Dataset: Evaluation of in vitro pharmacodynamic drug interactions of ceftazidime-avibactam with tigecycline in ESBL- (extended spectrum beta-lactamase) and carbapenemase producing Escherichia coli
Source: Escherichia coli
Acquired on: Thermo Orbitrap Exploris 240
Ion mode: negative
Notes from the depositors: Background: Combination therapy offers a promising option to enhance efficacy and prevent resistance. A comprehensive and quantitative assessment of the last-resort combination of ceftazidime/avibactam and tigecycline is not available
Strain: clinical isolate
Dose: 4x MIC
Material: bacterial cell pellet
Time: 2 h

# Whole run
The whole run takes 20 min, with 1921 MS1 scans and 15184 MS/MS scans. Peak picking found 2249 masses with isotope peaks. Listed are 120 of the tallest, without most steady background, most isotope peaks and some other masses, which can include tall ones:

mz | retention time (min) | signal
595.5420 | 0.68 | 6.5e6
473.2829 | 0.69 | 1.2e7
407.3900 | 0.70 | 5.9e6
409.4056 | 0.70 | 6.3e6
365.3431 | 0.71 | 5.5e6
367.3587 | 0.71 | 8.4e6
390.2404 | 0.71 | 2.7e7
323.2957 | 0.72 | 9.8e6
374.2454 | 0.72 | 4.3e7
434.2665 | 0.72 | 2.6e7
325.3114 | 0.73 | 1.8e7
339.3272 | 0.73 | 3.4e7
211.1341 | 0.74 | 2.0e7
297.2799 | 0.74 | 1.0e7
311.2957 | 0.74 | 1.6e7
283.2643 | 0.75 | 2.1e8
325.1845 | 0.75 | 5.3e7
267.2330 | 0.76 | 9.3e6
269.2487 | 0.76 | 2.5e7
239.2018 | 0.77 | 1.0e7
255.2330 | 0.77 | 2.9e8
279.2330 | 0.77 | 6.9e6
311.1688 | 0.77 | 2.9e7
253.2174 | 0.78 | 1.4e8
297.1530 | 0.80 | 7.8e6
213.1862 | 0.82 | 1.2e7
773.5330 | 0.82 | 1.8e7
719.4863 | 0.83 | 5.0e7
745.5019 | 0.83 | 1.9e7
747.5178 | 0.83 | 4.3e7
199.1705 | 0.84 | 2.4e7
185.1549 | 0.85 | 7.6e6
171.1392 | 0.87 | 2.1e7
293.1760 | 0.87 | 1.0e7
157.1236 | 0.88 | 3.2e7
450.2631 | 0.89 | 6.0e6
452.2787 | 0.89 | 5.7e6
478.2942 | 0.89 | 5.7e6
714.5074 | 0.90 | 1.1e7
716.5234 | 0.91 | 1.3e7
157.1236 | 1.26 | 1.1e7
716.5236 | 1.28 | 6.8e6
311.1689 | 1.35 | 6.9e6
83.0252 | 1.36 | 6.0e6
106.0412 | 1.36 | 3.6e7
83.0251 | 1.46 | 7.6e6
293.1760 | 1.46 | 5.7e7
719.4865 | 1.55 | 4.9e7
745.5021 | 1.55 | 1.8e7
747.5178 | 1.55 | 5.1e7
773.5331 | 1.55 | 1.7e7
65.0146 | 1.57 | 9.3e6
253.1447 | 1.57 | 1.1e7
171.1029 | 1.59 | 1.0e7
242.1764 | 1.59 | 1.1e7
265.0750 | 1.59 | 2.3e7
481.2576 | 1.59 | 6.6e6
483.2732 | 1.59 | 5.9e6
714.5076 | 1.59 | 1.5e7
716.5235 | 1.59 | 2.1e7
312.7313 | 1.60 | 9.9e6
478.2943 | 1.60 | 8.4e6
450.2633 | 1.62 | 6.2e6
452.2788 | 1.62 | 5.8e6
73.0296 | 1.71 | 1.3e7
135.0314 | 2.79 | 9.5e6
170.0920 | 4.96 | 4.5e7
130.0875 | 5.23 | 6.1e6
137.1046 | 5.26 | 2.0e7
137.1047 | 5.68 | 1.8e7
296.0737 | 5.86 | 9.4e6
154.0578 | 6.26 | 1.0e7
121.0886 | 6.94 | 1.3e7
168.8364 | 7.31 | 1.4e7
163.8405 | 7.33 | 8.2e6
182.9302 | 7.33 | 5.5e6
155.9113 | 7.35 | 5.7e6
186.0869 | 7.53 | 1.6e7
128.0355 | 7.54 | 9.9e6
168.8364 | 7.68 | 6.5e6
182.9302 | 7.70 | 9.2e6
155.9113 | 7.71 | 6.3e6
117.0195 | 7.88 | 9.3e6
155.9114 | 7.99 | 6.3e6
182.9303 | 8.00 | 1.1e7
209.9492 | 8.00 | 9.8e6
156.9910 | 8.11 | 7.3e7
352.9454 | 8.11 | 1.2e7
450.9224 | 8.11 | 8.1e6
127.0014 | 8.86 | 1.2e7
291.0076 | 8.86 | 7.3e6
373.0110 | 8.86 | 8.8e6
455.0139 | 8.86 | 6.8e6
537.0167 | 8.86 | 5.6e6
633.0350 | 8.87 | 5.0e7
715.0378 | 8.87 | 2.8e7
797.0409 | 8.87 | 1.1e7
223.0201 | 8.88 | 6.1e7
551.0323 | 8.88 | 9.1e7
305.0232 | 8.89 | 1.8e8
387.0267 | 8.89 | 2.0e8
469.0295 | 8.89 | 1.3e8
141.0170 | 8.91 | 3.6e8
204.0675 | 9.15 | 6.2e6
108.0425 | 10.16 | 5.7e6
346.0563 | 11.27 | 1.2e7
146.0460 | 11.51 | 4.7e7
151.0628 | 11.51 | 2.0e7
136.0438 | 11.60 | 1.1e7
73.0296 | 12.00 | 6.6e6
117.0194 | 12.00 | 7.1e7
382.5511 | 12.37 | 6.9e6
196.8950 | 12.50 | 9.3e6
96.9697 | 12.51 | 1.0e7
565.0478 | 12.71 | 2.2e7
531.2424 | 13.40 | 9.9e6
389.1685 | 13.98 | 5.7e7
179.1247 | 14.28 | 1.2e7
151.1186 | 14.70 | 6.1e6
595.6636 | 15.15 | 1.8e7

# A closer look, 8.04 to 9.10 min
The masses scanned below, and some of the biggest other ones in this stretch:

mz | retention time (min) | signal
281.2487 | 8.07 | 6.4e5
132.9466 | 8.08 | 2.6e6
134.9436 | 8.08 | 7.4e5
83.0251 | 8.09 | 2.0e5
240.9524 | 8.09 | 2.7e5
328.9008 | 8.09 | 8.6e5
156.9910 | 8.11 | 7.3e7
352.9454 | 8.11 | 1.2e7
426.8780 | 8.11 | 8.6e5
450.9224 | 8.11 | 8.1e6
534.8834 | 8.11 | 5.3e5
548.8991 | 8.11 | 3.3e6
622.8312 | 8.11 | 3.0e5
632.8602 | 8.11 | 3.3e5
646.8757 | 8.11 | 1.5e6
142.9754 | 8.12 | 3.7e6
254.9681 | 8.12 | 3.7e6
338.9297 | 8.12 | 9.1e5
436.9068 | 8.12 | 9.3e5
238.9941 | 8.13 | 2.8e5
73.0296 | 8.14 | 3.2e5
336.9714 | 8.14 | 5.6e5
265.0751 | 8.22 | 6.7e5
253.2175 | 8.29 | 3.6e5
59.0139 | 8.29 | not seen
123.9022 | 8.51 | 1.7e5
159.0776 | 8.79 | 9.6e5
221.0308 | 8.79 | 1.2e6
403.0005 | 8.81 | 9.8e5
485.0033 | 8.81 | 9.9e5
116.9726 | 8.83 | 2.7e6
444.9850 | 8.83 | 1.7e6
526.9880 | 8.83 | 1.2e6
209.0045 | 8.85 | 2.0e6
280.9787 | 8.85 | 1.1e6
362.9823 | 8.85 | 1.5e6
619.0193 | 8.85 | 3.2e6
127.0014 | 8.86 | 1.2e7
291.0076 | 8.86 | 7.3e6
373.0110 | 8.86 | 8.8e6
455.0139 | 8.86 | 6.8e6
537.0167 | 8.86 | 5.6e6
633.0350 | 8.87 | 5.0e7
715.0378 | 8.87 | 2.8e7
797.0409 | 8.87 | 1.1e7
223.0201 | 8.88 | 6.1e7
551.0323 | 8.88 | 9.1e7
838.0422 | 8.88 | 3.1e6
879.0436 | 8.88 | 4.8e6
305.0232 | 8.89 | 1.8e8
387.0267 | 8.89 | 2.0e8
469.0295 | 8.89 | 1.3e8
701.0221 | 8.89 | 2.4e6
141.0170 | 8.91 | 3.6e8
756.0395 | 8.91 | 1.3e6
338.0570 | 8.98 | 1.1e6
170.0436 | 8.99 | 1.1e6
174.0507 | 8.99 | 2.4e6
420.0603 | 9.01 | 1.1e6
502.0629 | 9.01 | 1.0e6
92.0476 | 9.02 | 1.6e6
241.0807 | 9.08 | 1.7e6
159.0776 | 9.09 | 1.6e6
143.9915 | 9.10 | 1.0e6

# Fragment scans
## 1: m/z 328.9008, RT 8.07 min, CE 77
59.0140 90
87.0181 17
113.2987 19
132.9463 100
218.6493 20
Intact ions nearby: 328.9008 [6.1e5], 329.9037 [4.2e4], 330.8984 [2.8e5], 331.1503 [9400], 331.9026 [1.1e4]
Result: Reads as salt cluster ion (C4H9O8ClPK2-). This scan alone may not settle the call.

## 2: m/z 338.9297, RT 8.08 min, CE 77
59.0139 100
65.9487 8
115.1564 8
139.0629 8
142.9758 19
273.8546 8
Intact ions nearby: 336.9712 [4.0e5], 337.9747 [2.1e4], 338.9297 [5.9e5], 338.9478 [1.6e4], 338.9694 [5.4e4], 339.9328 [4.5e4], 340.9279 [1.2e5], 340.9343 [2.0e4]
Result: Reads as salt cluster ion (C5H10O10PK2-). This scan alone may not settle the call.

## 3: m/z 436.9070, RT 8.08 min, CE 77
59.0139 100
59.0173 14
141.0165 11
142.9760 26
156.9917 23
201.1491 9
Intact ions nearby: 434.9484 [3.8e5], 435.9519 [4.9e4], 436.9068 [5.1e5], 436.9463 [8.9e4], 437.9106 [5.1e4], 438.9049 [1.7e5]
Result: Reads as salt cluster ion (C5H7O14PNa5-).

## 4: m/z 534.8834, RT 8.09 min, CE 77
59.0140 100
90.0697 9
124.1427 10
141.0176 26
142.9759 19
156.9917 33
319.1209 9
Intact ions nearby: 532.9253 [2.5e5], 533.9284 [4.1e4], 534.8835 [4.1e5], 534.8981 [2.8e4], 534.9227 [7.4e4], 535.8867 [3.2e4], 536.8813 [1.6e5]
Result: Reads as salt cluster ion (C5H6O14F6P2Na3-).

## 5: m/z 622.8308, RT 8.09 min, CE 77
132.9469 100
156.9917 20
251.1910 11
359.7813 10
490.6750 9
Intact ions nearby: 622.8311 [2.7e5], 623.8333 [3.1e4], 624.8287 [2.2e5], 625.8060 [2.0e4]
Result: Reads as inorganic or metal-containing ion.

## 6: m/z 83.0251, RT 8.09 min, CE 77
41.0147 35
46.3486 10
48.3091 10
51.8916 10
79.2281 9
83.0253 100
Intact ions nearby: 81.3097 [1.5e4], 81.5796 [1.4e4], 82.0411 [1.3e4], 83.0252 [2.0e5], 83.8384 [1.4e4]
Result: Composition C3H3N2O-; not identified further. This scan alone may not settle the call.

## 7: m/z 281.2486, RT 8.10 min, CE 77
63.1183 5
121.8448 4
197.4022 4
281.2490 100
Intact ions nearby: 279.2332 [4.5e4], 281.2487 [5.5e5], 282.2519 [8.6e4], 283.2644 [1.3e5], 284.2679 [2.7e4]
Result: Composition C18H33O2-; not identified further. This scan alone may not settle the call.

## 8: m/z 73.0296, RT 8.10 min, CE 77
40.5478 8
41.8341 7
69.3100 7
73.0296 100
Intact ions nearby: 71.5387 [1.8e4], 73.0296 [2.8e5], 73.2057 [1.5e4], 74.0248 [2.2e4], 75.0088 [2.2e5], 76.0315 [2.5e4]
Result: Tentative composition C3H5O2-. This scan alone may not settle the call.

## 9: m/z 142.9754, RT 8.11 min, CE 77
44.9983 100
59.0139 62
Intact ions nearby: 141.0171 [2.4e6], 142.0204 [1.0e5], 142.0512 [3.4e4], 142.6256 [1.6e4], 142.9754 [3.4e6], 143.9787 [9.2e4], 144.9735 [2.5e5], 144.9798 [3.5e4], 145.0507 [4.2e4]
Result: Reads as salt cluster ion (C3H4O4K-).

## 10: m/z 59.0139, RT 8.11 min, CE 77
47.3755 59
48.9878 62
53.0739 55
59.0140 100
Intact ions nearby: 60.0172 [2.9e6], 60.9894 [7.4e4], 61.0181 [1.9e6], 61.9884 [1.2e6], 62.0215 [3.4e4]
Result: Composition C2H3O2-; not identified further. This scan alone may not settle the call. Some main peaks are unassigned, so the spectrum may be mixed.

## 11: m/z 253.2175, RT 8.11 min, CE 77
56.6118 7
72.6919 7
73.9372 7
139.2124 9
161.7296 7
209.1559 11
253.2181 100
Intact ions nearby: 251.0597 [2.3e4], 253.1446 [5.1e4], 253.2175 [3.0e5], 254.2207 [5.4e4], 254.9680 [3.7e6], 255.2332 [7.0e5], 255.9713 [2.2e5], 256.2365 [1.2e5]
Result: Composition C16H29O2-; not identified further. This scan alone may not settle the call.

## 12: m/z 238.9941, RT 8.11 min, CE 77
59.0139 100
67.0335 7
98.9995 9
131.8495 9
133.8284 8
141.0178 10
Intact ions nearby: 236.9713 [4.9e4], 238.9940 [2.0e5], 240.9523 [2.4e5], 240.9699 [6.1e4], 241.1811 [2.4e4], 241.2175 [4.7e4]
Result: Tentative composition C11H8ClO2S-.
Peaks: 59.0139: C2H3O2-
Ranked candidates for C11H9ClO2S [M-H]-: 44% tianafac, Cc1c(CC(=O)O)sc2ccc(Cl)cc12; 56% other

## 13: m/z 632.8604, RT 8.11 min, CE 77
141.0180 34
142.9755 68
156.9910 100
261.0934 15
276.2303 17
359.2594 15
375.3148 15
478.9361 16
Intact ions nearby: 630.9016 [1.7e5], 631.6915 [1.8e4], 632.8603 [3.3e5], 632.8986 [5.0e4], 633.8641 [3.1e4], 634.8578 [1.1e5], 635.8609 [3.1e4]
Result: Reads as salt cluster ion (C10H17O14SCl2Na4K2-).

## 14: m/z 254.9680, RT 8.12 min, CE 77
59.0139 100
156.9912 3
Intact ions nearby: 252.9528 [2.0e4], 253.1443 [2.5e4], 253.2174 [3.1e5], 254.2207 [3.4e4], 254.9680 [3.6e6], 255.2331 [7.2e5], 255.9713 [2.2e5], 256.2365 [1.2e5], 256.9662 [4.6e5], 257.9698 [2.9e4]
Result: Reads as salt cluster ion (C6H9O6K2-).

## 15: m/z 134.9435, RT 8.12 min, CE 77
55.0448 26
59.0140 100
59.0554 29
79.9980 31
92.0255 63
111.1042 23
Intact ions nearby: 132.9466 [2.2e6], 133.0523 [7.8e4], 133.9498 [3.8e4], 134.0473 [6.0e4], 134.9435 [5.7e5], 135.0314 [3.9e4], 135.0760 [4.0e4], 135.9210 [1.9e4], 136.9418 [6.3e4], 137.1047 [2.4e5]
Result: Unassigned.

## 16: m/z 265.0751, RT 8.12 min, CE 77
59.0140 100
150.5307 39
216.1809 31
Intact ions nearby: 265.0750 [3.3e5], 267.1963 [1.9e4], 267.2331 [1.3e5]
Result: Tentative composition C10H17O6S-. This scan alone may not settle the call.
Peaks: 59.0140: C2H3O2-

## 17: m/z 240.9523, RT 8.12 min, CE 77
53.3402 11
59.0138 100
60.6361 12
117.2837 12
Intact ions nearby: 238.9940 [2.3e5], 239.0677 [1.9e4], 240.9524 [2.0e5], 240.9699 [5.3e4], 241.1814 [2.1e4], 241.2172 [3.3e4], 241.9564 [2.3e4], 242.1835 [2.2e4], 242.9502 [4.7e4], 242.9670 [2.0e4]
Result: Reads as salt cluster ion (C5H7O6K2-). This scan alone may not settle the call.

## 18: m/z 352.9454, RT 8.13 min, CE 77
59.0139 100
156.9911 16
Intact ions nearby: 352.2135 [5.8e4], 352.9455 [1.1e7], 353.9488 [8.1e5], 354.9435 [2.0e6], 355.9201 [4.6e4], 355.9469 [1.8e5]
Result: Reads as salt cluster ion (C6H12O10PK2-).

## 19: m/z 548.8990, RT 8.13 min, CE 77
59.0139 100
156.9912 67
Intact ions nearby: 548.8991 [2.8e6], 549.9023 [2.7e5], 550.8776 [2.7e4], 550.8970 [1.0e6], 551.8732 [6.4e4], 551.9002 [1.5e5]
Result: Reads as salt cluster ion (C6H12O18P2Na5-). This scan alone may not settle the call.

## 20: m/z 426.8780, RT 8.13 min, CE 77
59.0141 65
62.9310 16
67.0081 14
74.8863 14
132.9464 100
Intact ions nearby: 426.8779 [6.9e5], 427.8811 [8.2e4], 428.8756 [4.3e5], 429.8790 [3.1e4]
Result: Reads as inorganic or metal-containing ion.

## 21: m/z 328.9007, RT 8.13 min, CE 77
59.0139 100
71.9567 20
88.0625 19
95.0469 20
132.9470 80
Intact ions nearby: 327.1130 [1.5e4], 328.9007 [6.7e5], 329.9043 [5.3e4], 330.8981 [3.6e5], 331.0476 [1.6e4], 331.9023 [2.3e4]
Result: Reads as salt cluster ion (C4H9O8ClPK2-). This scan alone may not settle the call.

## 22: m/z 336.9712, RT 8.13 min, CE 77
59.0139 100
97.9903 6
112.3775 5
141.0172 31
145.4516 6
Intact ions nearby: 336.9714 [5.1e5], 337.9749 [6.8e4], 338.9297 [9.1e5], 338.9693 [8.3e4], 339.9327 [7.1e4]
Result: Reads as salt cluster ion (C8H12O8NaK2-). This scan alone may not settle the call.

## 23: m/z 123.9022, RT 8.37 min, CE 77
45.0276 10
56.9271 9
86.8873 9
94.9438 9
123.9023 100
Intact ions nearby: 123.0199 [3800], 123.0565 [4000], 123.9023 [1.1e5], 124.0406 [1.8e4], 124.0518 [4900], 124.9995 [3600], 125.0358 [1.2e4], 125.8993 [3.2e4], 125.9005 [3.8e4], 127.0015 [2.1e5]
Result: Reads as inorganic or metal-containing ion.

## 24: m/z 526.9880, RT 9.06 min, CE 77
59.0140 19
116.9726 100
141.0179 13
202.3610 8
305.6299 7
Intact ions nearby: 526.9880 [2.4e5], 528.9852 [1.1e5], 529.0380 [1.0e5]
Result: Reads as inorganic or metal-containing ion.

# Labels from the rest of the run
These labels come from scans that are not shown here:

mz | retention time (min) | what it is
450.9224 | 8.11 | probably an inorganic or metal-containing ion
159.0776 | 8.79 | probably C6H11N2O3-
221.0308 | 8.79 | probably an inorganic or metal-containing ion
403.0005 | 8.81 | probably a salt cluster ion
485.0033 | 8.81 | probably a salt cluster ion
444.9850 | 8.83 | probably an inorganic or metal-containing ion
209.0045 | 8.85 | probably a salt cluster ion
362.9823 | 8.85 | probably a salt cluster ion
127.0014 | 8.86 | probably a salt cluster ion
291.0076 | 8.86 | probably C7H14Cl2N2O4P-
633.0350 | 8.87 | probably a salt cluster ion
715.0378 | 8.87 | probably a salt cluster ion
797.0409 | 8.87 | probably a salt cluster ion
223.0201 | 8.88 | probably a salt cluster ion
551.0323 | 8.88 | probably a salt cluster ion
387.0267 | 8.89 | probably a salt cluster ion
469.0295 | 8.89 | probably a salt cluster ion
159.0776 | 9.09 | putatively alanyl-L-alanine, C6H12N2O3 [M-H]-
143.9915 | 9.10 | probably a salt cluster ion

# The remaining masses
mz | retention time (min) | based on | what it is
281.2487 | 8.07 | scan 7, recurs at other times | probably C18H33O2- (perhaps background, or a peak's tail)
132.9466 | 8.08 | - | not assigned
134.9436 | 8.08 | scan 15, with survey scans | probably an isotope peak of 132.9466
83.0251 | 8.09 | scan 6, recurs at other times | probably C3H3N2O- (perhaps background, or a peak's tail)
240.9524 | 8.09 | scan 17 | probably a salt cluster ion
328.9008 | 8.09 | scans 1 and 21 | probably a salt cluster ion
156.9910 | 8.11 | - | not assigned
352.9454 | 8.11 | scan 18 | probably a salt cluster ion
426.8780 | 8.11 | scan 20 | probably an inorganic or metal-containing ion
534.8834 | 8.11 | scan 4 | probably a salt cluster ion
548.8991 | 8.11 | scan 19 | probably a salt cluster ion
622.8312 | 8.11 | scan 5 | probably an inorganic or metal-containing ion
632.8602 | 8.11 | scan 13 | probably a salt cluster ion
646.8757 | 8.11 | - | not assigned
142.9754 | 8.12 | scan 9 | probably a salt cluster ion
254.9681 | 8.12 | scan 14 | probably a salt cluster ion
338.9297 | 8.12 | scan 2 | probably a salt cluster ion
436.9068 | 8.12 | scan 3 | probably a salt cluster ion
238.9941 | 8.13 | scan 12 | tentatively C11H8ClO2S-
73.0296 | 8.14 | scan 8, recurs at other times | tentatively C3H5O2- (perhaps background, or a peak's tail)
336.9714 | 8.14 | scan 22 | probably a salt cluster ion
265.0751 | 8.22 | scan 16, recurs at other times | tentatively C10H17O6S- (perhaps background, or a peak's tail)
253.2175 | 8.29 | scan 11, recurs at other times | probably C16H29O2- (perhaps background, or a peak's tail)
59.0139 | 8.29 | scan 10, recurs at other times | probably C2H3O2- (the spectrum may be mixed) (not in the survey scan, so doubtful) (perhaps background, or a peak's tail)
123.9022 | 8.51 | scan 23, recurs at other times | probably an inorganic or metal-containing ion (perhaps background, or a peak's tail)
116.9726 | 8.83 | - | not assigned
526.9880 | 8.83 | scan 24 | probably an inorganic or metal-containing ion
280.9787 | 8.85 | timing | probably [M+Cl]- of the molecule that gives 291.0076 (C6H13Cl2N2O2P)
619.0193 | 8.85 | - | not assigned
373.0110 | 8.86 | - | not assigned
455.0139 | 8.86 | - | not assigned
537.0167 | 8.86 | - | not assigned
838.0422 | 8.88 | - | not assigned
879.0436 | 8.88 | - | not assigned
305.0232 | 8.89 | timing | probably [M+CH3COO]- of the molecule that gives 291.0076 (C6H13Cl2N2O2P)
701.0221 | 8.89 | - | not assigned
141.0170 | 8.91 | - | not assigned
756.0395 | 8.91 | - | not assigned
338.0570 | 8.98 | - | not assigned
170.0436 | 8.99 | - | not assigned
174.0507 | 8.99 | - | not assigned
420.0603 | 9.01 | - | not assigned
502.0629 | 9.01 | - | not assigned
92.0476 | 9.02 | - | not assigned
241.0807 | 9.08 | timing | probably [M-H+CH3COONa]- of the molecule that gives 159.0776 (putatively alanyl-L-alanine)

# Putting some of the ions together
- At 8.86 min, 3 masses probably come from one molecule, C6H13Cl2N2O2P: 291.0076 [M+HCOO]-, 305.0232 [M+CH3COO]- and 280.9787 [M+Cl]-.
- At 9.09 min, 2 masses probably come from one molecule, putatively alanyl-L-alanine (C6H12N2O3): 159.0776 [M-H]- and 241.0807 [M-H+CH3COONa]-.